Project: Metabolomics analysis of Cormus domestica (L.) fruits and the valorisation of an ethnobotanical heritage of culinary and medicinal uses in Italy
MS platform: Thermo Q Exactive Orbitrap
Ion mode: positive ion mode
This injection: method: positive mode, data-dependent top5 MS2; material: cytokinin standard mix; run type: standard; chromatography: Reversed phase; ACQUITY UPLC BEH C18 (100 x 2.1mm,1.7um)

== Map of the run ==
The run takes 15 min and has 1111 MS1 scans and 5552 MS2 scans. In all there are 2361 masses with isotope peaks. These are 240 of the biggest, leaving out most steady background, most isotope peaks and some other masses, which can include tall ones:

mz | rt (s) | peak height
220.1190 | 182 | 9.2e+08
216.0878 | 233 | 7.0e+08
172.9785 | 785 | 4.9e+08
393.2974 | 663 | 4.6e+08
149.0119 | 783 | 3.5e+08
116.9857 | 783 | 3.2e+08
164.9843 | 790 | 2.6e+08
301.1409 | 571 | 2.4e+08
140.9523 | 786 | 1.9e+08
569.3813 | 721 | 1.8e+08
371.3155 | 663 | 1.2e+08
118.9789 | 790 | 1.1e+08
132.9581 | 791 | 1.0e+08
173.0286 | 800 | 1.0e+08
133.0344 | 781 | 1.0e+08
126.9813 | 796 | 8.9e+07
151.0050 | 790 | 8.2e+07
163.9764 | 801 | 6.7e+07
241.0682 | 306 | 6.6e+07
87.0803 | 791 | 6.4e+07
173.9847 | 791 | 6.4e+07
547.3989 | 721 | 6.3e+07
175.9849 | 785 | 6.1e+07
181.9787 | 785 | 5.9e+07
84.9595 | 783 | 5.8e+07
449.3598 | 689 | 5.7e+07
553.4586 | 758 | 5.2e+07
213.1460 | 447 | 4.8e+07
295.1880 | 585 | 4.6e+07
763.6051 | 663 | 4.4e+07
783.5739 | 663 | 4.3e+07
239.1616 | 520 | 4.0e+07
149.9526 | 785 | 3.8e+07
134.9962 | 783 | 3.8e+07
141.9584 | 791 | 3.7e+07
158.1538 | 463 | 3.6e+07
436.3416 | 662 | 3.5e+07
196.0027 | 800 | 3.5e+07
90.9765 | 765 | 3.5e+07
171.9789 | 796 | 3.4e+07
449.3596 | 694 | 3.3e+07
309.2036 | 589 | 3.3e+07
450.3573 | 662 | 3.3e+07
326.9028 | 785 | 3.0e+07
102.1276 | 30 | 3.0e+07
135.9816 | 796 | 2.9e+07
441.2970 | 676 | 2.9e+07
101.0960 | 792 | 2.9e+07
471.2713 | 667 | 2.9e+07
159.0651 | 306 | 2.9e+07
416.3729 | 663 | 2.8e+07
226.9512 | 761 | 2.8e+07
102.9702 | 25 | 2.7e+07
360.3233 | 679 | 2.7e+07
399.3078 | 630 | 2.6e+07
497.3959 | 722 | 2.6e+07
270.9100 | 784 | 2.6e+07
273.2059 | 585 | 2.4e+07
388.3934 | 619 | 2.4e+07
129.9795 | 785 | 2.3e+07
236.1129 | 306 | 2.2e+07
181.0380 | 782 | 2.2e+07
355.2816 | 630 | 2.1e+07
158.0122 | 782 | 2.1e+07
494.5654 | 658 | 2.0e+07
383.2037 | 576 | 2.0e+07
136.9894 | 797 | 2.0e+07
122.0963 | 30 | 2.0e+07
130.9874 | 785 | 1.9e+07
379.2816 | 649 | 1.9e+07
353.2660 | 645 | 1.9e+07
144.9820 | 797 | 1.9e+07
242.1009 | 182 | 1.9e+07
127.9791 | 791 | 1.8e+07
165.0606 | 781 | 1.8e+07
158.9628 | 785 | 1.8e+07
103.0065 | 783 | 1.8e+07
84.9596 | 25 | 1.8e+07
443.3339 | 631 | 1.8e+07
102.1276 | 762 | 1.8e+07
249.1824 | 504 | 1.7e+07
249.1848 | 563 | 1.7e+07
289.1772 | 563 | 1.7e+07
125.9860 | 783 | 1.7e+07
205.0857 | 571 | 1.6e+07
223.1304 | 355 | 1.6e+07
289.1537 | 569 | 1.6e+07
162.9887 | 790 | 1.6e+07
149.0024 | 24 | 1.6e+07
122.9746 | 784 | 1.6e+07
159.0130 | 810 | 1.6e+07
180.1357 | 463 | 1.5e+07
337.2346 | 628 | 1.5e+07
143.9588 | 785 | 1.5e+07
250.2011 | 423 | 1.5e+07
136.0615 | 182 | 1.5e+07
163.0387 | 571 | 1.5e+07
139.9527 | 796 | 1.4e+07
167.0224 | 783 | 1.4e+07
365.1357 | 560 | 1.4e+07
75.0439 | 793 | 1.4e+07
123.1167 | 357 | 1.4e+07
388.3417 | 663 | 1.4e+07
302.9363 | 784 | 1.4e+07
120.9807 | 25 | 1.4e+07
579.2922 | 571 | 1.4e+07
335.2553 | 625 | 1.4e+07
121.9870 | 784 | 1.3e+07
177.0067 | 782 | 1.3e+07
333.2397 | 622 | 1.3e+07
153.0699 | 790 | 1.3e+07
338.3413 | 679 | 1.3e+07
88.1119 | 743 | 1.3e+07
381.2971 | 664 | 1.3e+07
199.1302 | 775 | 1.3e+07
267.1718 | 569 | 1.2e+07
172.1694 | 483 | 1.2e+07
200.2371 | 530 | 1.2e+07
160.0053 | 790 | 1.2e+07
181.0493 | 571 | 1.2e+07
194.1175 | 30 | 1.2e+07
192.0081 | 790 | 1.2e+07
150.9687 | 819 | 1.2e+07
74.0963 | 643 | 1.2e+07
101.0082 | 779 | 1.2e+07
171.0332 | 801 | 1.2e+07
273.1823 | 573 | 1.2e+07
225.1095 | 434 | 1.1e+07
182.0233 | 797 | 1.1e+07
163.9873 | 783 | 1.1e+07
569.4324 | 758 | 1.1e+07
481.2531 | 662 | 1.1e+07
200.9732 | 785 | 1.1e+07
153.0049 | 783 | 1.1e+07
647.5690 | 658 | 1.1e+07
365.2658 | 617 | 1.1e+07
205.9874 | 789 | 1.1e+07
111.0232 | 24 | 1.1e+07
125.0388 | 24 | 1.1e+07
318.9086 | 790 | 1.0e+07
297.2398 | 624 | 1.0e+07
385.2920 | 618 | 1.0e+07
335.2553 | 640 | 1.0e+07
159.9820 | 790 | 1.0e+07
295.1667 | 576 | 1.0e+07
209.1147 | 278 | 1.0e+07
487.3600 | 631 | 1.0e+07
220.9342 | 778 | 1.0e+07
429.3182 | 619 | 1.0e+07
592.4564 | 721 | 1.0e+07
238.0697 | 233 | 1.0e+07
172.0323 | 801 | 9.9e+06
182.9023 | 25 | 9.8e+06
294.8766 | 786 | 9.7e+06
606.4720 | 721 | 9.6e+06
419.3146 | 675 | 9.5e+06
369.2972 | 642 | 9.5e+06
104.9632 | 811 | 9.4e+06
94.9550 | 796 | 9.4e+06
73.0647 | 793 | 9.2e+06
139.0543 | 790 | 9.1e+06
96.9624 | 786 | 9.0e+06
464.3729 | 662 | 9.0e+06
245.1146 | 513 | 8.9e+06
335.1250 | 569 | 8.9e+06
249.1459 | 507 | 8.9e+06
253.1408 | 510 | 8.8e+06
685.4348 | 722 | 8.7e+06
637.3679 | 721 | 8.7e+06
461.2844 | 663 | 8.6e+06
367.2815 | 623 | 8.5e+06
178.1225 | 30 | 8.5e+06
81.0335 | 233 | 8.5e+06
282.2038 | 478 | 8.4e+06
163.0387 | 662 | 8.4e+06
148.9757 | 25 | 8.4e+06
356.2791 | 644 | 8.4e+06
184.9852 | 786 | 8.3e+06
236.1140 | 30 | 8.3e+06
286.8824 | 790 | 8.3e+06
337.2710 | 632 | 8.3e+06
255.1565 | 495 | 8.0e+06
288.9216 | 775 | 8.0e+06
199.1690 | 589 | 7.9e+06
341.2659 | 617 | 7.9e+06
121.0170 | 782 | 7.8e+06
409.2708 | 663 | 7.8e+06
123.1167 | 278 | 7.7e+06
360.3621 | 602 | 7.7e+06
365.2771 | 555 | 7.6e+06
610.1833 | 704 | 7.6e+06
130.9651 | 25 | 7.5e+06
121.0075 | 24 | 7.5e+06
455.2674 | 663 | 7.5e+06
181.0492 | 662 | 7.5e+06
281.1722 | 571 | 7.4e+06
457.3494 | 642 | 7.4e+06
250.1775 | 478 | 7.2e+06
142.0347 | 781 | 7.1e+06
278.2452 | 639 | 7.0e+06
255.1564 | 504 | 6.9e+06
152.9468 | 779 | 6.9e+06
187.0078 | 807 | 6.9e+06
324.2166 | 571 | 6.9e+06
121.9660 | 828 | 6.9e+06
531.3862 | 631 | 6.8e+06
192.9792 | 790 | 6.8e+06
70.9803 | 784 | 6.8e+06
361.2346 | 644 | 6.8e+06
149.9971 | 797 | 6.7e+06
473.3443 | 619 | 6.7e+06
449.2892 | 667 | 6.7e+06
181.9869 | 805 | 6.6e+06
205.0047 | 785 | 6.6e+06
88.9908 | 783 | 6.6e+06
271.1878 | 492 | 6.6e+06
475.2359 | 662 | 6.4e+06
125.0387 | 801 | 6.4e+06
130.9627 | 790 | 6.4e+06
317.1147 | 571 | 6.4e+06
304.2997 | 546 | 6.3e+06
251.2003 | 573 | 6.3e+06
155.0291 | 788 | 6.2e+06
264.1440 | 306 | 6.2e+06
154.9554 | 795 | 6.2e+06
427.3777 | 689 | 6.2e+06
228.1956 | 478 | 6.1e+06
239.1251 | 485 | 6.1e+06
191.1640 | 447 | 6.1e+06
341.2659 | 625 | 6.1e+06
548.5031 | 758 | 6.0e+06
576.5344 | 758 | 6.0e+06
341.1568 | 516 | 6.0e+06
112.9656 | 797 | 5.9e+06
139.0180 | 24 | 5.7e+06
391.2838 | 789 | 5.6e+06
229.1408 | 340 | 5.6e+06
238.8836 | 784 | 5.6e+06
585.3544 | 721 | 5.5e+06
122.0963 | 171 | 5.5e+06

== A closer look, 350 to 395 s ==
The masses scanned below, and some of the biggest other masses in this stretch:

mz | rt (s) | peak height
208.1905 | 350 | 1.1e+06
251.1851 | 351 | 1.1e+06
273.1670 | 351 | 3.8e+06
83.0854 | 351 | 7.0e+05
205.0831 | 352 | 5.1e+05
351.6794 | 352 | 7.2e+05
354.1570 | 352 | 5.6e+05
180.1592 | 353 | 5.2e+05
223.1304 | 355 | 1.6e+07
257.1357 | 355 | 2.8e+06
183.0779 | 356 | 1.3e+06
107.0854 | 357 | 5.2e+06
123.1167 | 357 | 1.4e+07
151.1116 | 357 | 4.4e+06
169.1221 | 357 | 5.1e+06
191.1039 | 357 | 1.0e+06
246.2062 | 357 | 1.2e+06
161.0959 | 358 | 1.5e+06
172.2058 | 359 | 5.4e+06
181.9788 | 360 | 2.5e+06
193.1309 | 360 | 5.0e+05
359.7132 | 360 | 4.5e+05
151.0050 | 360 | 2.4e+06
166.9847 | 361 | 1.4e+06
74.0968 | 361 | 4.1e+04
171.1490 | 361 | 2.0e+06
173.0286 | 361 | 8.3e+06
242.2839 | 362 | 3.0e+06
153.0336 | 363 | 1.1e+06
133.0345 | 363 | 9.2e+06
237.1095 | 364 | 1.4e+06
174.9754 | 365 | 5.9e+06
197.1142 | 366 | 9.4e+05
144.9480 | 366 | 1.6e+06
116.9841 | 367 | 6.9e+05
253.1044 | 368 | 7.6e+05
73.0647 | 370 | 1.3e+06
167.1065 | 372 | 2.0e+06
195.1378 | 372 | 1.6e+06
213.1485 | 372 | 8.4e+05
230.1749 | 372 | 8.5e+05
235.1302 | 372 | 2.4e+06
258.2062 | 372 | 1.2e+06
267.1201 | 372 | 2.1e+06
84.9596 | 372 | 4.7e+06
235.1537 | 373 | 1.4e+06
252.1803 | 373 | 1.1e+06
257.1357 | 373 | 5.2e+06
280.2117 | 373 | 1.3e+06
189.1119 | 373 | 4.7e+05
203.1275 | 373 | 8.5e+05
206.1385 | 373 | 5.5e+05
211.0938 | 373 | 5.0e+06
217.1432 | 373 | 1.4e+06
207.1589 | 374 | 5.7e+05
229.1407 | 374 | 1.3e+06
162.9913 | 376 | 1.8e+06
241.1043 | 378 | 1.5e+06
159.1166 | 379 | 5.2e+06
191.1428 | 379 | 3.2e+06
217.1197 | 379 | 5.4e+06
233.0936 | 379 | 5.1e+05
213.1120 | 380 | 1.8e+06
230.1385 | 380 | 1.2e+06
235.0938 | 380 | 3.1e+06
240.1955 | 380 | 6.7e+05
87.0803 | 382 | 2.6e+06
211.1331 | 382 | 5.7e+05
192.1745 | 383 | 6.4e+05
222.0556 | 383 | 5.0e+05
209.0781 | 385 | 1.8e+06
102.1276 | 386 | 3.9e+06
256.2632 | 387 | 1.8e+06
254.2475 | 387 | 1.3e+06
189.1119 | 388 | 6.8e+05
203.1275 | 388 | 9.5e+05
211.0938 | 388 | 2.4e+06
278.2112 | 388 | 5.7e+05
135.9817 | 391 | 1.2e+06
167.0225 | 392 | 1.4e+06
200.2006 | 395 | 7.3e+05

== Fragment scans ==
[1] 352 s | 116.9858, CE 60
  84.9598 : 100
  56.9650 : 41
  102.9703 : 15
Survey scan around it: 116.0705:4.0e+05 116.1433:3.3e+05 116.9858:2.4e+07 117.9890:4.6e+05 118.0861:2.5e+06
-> Likely inorganic or metal-containing ion. (p = 0.80)

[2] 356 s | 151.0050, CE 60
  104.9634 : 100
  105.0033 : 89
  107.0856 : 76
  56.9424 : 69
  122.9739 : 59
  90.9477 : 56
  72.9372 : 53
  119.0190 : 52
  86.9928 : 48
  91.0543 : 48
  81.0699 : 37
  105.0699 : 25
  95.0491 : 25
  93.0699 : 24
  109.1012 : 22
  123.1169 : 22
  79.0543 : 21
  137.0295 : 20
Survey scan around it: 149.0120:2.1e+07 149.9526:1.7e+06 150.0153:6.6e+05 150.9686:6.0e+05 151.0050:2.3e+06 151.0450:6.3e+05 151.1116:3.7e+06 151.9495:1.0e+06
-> Likely inorganic or metal-containing ion. (p = 0.80) The spectrum may be mixed.

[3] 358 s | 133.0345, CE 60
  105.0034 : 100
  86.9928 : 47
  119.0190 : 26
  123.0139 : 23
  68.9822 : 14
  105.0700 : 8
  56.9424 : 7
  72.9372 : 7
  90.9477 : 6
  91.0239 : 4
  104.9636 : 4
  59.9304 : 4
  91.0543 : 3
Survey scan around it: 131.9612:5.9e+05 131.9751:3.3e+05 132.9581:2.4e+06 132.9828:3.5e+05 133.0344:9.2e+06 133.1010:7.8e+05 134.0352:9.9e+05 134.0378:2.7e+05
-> Likely magnesium adduct ion: MgC3H9O4+. (p = 0.97)

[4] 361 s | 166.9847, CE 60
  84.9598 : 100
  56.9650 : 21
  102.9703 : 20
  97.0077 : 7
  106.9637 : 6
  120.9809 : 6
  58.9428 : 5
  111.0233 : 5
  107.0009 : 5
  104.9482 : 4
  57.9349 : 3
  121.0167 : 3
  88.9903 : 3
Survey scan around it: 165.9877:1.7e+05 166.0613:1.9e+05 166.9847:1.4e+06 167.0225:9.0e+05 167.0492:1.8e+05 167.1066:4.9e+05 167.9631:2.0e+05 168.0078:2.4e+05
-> Likely inorganic or metal-containing ion. (p = 0.80) The spectrum may be mixed.

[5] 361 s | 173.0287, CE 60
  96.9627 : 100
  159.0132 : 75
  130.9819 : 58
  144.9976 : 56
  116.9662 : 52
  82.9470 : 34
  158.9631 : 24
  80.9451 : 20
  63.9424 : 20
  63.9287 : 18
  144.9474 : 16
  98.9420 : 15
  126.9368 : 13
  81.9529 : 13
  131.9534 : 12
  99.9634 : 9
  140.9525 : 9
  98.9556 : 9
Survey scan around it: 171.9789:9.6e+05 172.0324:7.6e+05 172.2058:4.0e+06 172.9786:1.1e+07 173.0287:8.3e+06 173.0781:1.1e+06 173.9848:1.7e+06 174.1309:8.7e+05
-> Likely inorganic or metal-containing ion. (p = 0.80) The spectrum may be mixed.

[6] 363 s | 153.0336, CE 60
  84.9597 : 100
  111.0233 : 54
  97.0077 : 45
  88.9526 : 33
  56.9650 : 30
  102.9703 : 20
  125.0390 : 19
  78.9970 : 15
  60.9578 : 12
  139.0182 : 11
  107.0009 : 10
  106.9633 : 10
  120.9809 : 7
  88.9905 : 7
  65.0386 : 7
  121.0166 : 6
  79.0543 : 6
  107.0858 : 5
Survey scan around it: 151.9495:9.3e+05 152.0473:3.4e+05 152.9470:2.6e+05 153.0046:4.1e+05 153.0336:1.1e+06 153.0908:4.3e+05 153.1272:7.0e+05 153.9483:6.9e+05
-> Mass differences fit C2H2O to 111.0233. Formula: undetermined. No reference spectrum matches. The spectrum may be mixed.

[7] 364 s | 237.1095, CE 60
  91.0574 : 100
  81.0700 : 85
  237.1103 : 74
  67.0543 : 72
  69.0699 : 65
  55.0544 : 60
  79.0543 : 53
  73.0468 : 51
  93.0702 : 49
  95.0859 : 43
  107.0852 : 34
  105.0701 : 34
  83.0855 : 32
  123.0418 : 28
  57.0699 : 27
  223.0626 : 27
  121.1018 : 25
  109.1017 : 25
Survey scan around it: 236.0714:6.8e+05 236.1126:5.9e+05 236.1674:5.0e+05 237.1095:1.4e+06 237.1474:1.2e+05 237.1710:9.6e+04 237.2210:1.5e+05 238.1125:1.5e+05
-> Ion C11H18NaO4+, likely [M+Na]+ of C11H18O4; structure open. A better scan would help confirm this. (p = 0.74).
Assigned peaks:
  237.1103: C11H18NaO4+ precursor
  123.0418: C5H8NaO2+
  121.1018: C9H13+
  109.1017: C8H13+
  107.0852: C8H11+
  105.0701: C8H9+
  95.0859: C7H11+
  93.0702: C7H9+
  83.0855: C6H11+
  81.0700: C6H9+
  79.0543: C6H7+
  69.0699: C5H9+
  67.0543: C5H7+
  57.0699: C4H9+
  55.0544: C4H7+

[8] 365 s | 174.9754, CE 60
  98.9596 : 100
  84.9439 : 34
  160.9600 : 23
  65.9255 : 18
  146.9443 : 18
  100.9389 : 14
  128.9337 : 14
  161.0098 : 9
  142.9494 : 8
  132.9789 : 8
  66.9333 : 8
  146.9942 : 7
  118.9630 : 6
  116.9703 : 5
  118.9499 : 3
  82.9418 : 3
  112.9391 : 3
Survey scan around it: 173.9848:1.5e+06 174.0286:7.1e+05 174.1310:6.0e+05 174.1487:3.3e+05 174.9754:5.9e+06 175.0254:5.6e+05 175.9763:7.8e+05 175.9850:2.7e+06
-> Likely inorganic or metal-containing ion. (p = 0.80)

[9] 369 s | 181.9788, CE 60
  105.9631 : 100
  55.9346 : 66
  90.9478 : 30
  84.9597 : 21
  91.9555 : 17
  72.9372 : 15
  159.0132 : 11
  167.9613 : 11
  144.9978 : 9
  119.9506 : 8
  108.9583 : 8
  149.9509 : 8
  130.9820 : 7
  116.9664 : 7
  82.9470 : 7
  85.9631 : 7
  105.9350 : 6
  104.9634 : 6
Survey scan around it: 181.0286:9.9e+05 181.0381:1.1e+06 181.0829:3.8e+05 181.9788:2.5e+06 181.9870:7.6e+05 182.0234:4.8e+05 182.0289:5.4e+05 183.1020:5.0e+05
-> Likely inorganic or metal-containing ion. (p = 0.80)

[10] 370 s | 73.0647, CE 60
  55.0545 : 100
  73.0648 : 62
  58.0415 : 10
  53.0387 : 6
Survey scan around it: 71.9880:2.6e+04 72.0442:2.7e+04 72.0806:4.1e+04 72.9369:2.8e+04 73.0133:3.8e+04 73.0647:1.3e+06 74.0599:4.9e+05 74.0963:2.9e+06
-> Ion C4H9O+, likely [M+H]+ of C4H8O; structure open. (p = 0.95).
Assigned peaks:
  73.0648: C4H9O+ precursor
  55.0545: C4H7+
Candidates for C4H8O [M+H]+, with the chance of each:
  Butanone, CCC(C)=O, p=0.29
  2-methylpropanal, CC(C)C=O, p=0.11
  other, p=0.60

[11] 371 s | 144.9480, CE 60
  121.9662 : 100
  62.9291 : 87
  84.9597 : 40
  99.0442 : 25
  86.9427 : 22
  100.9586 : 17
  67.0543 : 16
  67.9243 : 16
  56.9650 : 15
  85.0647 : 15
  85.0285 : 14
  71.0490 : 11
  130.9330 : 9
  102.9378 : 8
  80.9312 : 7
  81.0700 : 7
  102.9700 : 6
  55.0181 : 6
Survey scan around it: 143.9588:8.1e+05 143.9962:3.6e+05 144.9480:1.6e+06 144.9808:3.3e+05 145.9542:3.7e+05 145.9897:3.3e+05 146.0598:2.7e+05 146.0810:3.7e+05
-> Likely inorganic or metal-containing ion. (p = 0.80)

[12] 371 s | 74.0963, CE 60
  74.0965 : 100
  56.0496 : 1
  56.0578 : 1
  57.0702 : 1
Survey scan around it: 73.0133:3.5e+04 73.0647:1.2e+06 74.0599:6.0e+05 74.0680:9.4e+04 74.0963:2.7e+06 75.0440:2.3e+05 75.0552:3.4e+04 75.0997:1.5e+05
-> The ion is C4H12N+.

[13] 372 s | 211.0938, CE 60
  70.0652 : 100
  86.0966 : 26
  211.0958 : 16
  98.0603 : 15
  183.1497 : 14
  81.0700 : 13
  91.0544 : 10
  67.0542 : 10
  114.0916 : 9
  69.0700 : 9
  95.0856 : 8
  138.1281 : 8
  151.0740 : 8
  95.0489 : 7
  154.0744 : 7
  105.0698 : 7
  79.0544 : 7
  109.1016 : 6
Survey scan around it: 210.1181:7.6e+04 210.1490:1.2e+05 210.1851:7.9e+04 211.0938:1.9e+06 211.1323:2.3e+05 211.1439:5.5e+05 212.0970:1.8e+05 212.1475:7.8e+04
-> Formula: undetermined. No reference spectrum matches.

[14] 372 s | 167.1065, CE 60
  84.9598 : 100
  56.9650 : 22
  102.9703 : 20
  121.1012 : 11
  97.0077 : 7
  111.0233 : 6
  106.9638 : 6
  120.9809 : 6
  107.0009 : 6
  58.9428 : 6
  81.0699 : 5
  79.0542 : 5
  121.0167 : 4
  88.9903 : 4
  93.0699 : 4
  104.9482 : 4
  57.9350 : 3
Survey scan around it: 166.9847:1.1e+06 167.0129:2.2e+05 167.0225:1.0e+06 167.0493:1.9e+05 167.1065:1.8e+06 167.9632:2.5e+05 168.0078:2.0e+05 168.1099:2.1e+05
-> Ion C10H15O2+, likely [M+H]+ of C10H14O2; structure open. Some main peaks are unassigned, so the spectrum may be mixed. The spectrum may be mixed.

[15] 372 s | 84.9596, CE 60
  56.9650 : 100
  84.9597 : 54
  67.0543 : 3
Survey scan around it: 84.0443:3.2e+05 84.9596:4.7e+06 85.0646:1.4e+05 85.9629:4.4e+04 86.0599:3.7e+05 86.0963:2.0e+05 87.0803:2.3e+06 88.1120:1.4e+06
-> Likely inorganic or metal-containing ion. (p = 0.80)

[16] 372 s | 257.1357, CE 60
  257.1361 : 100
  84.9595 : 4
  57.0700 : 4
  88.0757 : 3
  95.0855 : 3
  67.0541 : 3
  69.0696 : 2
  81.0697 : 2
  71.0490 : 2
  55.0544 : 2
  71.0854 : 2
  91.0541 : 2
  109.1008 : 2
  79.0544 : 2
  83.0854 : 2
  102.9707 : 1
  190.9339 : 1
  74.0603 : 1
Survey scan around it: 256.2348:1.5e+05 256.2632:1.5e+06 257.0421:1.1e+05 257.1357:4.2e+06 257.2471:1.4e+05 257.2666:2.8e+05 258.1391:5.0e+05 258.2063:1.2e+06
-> Best ion formula, uncertain: C11H22NaO5+. A better scan would help confirm this. (p = 0.70).
Assigned peaks:
  257.1361: C11H22NaO5+ precursor
  109.1008: C8H13+
  95.0855: C7H11+
  91.0541: C7H7+
  83.0854: C6H11+
  81.0697: C6H9+
  79.0544: C6H7+
  71.0854: C5H11+
  71.0490: C4H7O+
  69.0696: C5H9+
  67.0541: C5H7+
  57.0700: C4H9+
  55.0544: C4H7+

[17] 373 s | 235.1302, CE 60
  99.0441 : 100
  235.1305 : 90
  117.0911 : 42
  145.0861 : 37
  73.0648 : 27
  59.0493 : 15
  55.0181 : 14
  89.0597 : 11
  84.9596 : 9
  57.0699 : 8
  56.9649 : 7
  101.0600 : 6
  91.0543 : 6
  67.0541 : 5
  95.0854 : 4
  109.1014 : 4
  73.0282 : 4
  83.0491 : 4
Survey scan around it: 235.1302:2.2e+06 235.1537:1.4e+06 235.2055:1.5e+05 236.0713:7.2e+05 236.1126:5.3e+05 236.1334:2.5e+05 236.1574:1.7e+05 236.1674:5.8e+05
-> Best ion formula, uncertain: C12H20NaO3+. A better scan would help confirm this. (p = 0.90).
Assigned peaks:
  235.1305: C12H20NaO3+ precursor
  145.0861: C7H13O3+
  117.0911: C6H13O2+
  109.1014: C8H13+
  101.0600: C5H9O2+
  99.0441: C5H7O2+
  95.0854: C7H11+
  91.0543: C7H7+
  73.0648: C4H9O+
  67.0541: C5H7+
  59.0493: C3H7O+
  57.0699: C4H9+
  55.0181: C3H3O+

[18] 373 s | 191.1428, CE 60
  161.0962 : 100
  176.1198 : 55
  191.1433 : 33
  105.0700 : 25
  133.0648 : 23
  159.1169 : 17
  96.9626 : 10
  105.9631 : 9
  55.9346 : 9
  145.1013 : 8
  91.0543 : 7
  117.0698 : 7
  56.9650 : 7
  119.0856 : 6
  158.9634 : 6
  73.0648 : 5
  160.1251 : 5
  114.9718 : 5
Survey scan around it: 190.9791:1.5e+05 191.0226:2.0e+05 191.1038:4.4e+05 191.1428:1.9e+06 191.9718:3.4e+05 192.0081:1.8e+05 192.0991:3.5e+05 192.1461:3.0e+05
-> Best ion formula, uncertain: C13H19O+. (p = 0.77).
Assigned peaks:
  191.1433: C13H19O+ precursor
  176.1198: C12H16O+•
  161.0962: C11H13O+
  159.1169: C12H15+
  145.1013: C11H13+
  133.0648: C9H9O+
  119.0856: C9H11+
  117.0698: C9H9+
  105.0700: C8H9+
  91.0543: C7H7+
  73.0648: C4H9O+

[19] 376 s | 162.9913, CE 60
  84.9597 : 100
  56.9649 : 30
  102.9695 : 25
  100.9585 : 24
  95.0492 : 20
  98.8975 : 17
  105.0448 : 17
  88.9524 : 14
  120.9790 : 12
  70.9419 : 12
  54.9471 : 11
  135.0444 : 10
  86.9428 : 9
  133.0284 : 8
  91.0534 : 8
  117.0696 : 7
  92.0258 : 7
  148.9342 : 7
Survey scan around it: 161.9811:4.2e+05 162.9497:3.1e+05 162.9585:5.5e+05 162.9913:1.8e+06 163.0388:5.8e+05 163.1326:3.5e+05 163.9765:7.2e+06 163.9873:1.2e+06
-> Likely inorganic or metal-containing ion. (p = 0.80) The spectrum may be mixed.

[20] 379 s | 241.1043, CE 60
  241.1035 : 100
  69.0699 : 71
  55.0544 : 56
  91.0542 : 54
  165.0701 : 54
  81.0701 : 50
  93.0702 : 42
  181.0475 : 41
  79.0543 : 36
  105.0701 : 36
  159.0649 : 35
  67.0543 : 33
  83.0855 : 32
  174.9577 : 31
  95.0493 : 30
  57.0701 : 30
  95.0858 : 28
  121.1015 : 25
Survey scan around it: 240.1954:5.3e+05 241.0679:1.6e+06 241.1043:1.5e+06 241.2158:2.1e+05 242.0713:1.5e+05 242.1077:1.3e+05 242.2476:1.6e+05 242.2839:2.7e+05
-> Best ion formula, uncertain: C10H18NaO5+. The call may need more than this one scan. (p = 0.57) The spectrum may be mixed.
Assigned peaks:
  241.1035: C10H18NaO5+ precursor
  181.0475: C7H10NaO4+
  159.0649: C7H11O4+
  121.1015: C9H13+
  105.0701: C8H9+
  95.0858: C7H11+
  95.0493: C6H7O+
  93.0702: C7H9+
  91.0542: C7H7+
  83.0855: C6H11+
  81.0701: C6H9+
  79.0543: C6H7+
  69.0699: C5H9+
  67.0543: C5H7+
  57.0701: C4H9+
  55.0544: C4H7+

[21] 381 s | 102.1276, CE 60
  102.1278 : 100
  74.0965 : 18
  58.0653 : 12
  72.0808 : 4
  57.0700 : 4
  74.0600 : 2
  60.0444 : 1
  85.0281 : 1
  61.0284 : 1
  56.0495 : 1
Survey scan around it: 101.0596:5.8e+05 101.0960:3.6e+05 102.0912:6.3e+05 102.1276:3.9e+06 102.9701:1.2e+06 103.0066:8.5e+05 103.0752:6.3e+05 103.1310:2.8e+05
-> Ion C6H16N+, likely [M+H]+ of C6H15N; structure open. (p = 0.90).
Assigned peaks:
  102.1278: C6H16N+ precursor
  74.0965: C4H12N+
  72.0808: C4H10N+
  58.0653: C3H8N+
  57.0700: C4H9+
Candidates for C6H15N [M+H]+, with the chance of each:
  Triethylamine, CCN(CC)CC, p=0.56
  other, p=0.44

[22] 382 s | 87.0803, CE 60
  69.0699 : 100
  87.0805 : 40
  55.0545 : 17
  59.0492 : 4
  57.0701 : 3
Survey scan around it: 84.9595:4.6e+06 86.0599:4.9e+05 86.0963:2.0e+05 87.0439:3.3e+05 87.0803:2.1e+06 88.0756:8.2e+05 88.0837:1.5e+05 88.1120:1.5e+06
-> Ion C5H11O+, likely [M+H]+ of C5H10O; structure open. (p = 0.98).
Assigned peaks:
  87.0805: C5H11O+ precursor
  69.0699: C5H9+
  55.0545: C4H7+
Candidates for C5H10O [M+H]+, with the chance of each:
  Cyclopentanol, OC1CCCC1, p=0.25
  2-Methyltetrahydrofuran, CC1CCCO1, p=0.05
  Isoprenol, C=C(C)CCO, p=0.04
  Tetrahydropyran, C1CCOCC1, p=0.03
  other, p=0.63

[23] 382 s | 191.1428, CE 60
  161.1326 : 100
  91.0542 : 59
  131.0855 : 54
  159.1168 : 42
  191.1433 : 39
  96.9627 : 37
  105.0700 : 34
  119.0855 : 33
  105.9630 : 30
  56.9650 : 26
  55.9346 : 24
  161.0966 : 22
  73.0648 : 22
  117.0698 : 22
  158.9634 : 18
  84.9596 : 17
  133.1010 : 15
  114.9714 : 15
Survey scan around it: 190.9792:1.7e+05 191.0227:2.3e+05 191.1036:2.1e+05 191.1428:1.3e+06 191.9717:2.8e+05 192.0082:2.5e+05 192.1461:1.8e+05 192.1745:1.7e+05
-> The ion is C13H19O+. May be an in-source fragment. (p = 0.95).
Assigned peaks:
  191.1433: C13H19O+ precursor
  161.1326: C12H17+
  161.0966: C11H13O+
  159.1168: C12H15+
  133.1010: C10H13+
  131.0855: C10H11+
  119.0855: C9H11+
  117.0698: C9H9+
  105.0700: C8H9+
  91.0542: C7H7+
  73.0648: C4H9O+

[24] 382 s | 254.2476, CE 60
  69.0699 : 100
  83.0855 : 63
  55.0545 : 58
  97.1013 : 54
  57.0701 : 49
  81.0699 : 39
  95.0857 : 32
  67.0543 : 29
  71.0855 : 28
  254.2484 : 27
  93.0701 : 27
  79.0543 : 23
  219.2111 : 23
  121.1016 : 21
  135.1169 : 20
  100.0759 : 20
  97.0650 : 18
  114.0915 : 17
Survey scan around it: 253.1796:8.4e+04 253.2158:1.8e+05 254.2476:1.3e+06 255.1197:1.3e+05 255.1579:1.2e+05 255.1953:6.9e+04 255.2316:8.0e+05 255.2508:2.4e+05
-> The ion is C16H32NO+. (p = 1.00).
Assigned peaks:
  254.2484: C16H32NO+ precursor
  219.2111: C16H27+
  135.1169: C10H15+
  121.1016: C9H13+
  114.0915: C6H12NO+
  100.0759: C5H10NO+
  97.1013: C7H13+
  97.0650: C6H9O+
  95.0857: C7H11+
  93.0701: C7H9+
  83.0855: C6H11+
  81.0699: C6H9+
  79.0543: C6H7+
  71.0855: C5H11+
  69.0699: C5H9+
  67.0543: C5H7+
  57.0701: C4H9+
  55.0545: C4H7+

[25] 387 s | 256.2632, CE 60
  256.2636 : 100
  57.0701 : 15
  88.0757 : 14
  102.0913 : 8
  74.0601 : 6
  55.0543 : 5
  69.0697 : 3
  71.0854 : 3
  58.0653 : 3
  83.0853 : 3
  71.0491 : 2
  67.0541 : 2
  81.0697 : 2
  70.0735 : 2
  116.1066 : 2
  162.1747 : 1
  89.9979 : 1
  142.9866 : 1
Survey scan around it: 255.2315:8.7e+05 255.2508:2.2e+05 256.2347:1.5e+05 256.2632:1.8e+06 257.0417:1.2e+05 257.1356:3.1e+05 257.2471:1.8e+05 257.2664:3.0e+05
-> Putatively Palmitamide (C16H33NO, [M+H]+): CCCCCCCCCCCCCCCC(N)=O Lipid shorthand: FA 16:0 amide. The spectrum does not place double bonds or branches.
Assigned peaks:
  256.2636: C16H34NO+ precursor
  116.1066: C6H14NO+
  102.0913: C5H12NO+
  88.0757: C4H10NO+
  83.0853: C6H11+
  81.0697: C6H9+
  74.0601: C3H8NO+
  71.0854: C5H11+
  71.0491: C4H7O+
  69.0697: C5H9+
  67.0541: C5H7+
  57.0701: C4H9+
  55.0543: C4H7+

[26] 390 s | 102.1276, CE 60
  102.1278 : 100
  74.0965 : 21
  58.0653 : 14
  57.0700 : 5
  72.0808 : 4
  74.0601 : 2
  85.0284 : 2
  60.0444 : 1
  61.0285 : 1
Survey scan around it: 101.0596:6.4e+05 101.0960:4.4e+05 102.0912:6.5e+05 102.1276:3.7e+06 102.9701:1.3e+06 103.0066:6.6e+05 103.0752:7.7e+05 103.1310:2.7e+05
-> Ion C6H16N+, likely [M+H]+ of C6H15N; structure open. (p = 0.90). Class: Organonitrogen compounds.
Assigned peaks:
  102.1278: C6H16N+ precursor
  74.0965: C4H12N+
  72.0808: C4H10N+
  58.0653: C3H8N+
  57.0700: C4H9+
Candidates for C6H15N [M+H]+, with the chance of each:
  Triethylamine, CCN(CC)CC, p=0.56
  other, p=0.44

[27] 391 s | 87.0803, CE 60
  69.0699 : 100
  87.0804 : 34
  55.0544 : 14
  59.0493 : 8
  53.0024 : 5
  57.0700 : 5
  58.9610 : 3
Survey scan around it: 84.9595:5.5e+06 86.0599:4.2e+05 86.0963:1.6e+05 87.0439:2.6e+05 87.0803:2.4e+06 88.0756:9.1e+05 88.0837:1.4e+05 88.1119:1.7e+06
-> Ion C5H11O+, likely [M+H]+ of C5H10O; structure open. (p = 0.98).
Assigned peaks:
  87.0804: C5H11O+ precursor
  69.0699: C5H9+
  59.0493: C3H7O+
  57.0700: C4H9+
  55.0544: C4H7+
Candidates for C5H10O [M+H]+, with the chance of each:
  Cyclopentanol, OC1CCCC1, p=0.25
  2-Methyltetrahydrofuran, CC1CCCO1, p=0.05
  Isoprenol, C=C(C)CCO, p=0.04
  Tetrahydropyran, C1CCOCC1, p=0.03
  other, p=0.63

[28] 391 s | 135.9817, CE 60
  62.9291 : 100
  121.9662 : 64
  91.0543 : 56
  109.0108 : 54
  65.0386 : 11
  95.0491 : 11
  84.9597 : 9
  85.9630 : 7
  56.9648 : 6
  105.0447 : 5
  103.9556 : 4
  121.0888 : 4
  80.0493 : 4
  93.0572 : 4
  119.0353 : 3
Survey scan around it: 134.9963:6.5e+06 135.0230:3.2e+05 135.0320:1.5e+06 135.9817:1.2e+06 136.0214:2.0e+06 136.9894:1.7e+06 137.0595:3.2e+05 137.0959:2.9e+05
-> Likely inorganic or metal-containing ion. (p = 0.80) The spectrum may be mixed.

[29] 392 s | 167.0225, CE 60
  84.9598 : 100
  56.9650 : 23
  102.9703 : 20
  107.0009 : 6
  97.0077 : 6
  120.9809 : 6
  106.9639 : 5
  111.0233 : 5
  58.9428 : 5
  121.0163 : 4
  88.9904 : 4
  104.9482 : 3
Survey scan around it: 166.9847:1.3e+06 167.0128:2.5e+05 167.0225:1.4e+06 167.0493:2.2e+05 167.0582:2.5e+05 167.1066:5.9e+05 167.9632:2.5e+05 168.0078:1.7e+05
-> Likely inorganic or metal-containing ion. (p = 0.80) The spectrum may be mixed.

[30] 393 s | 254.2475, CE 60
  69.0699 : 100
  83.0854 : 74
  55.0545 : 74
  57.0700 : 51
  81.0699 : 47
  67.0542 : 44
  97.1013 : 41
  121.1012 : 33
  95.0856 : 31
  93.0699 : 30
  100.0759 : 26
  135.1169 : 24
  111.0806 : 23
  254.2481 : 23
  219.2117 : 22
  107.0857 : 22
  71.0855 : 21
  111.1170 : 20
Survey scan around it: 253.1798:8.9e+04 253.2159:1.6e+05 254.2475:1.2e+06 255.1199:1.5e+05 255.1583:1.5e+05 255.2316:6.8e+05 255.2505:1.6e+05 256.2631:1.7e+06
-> The ion is C16H32NO+. (p = 1.00).
Assigned peaks:
  254.2481: C16H32NO+ precursor
  219.2117: C16H27+
  135.1169: C10H15+
  121.1012: C9H13+
  111.1170: C8H15+
  111.0806: C7H11O+
  107.0857: C8H11+
  100.0759: C5H10NO+
  97.1013: C7H13+
  95.0856: C7H11+
  93.0699: C7H9+
  83.0854: C6H11+
  81.0699: C6H9+
  71.0855: C5H11+
  69.0699: C5H9+
  67.0542: C5H7+
  57.0700: C4H9+
  55.0545: C4H7+

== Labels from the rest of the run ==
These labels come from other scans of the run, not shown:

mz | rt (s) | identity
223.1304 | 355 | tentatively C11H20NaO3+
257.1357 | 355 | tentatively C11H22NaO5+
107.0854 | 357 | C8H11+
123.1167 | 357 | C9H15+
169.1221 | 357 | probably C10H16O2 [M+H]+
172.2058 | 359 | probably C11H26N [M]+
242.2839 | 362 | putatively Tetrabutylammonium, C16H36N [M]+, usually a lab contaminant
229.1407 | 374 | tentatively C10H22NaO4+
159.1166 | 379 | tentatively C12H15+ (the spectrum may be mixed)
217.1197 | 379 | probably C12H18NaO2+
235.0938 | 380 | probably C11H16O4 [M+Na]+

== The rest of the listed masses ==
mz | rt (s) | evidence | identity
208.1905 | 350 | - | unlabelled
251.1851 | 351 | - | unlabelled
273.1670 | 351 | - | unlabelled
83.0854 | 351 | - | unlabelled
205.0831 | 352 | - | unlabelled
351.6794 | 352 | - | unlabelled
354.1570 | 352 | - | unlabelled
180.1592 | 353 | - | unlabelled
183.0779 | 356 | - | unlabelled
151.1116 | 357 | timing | probably [M+H-H2O]+ of the molecule that gives 169.1221 (C10H16O2)
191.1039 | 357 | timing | probably [M+Na]+ of the molecule that gives 169.1221 (C10H16O2)
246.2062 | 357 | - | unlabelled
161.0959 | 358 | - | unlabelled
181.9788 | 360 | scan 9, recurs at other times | probably an inorganic or metal-containing ion (perhaps background, or a peak's tail)
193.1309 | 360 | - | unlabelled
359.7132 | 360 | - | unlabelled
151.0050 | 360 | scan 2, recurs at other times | probably an inorganic or metal-containing ion (perhaps background, or a peak's tail)
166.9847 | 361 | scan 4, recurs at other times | probably an inorganic or metal-containing ion (perhaps background, or a peak's tail)
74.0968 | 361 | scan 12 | probably C4H12N+
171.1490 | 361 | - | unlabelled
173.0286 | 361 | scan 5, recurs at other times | probably an inorganic or metal-containing ion (perhaps background, or a peak's tail)
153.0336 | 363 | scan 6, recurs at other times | unlabelled (perhaps background, or a peak's tail)
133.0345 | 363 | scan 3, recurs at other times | probably a magnesium adduct ion (perhaps background, or a peak's tail)
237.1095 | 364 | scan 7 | probably C11H18O4 [M+Na]+
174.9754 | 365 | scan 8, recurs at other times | probably an inorganic or metal-containing ion (perhaps background, or a peak's tail)
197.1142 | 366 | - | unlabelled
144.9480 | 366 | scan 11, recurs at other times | probably an inorganic or metal-containing ion (perhaps background, or a peak's tail)
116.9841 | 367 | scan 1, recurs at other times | probably an inorganic or metal-containing ion (perhaps background, or a peak's tail)
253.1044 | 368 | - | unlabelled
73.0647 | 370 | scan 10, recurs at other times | probably C4H8O [M+H]+ (perhaps background, or a peak's tail)
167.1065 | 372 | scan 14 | probably C10H14O2 [M+H]+ (the spectrum may be mixed)
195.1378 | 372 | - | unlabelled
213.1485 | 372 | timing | probably [M+H]+ of the molecule that gives 235.1302 (tentatively C12H20O3)
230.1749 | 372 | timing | probably [M+NH4]+ of the molecule that gives 235.1302 (tentatively C12H20O3)
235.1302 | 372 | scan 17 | tentatively C12H20NaO3+, which with 213.1485 and 230.1749 fits [M+Na]+ of C12H20O3
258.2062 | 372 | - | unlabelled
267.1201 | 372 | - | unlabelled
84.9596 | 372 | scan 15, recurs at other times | probably an inorganic or metal-containing ion (perhaps background, or a peak's tail)
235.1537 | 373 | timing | probably [M+H]+ of the molecule that gives 257.1357 (tentatively C11H22O5)
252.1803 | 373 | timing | probably [M+NH4]+ of the molecule that gives 257.1357 (tentatively C11H22O5)
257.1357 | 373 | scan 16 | tentatively C11H22NaO5+, which with 235.1537 and 252.1803 fits [M+Na]+ of C11H22O5
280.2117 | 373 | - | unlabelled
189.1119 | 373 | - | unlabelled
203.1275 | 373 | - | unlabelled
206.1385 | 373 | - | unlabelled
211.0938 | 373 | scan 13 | unlabelled
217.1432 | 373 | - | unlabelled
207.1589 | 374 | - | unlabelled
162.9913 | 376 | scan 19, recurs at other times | probably an inorganic or metal-containing ion (perhaps background, or a peak's tail)
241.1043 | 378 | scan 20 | tentatively C10H18NaO5+ (the spectrum may be mixed)
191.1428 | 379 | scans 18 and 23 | tentatively C13H19O+
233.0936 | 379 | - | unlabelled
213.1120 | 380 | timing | probably [M+H]+ of the molecule that gives 235.0938 (C11H16O4)
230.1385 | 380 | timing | probably [M+NH4]+ of the molecule that gives 235.0938 (C11H16O4)
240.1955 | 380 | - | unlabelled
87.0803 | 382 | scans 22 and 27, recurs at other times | probably C5H10O [M+H]+ (perhaps background, or a peak's tail)
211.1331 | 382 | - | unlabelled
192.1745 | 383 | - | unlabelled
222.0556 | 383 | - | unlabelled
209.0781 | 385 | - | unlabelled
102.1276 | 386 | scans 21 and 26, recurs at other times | probably C6H15N [M+H]+ (perhaps background, or a peak's tail)
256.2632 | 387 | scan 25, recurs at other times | putatively Palmitamide or an isomer, C16H33NO [M+H]+, usually a lab contaminant (perhaps background, or a peak's tail)
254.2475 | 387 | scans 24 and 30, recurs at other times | C16H32NO+ (perhaps background, or a peak's tail)
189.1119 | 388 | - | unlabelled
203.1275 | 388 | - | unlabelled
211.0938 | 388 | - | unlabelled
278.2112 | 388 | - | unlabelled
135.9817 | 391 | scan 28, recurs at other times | probably an inorganic or metal-containing ion (perhaps background, or a peak's tail)
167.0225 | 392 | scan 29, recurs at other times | probably an inorganic or metal-containing ion (perhaps background, or a peak's tail)
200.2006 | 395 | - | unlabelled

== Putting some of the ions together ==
- At 357 s, 3 masses probably come from one molecule, C10H16O2: 169.1221 [M+H]+, 191.1039 [M+Na]+ and 151.1116 [M+H-H2O]+.
- At 372 s, 3 masses probably come from one molecule, C12H20O3: 235.1302 [M+Na]+, 213.1485 [M+H]+ and 230.1749 [M+NH4]+.
- At 373 s, 3 masses probably come from one molecule, C11H22O5: 257.1357 [M+Na]+, 235.1537 [M+H]+ and 252.1803 [M+NH4]+.
- At 380 s, 3 masses probably come from one molecule, C11H16O4: 235.0938 [M+Na]+, 213.1120 [M+H]+ and 230.1385 [M+NH4]+.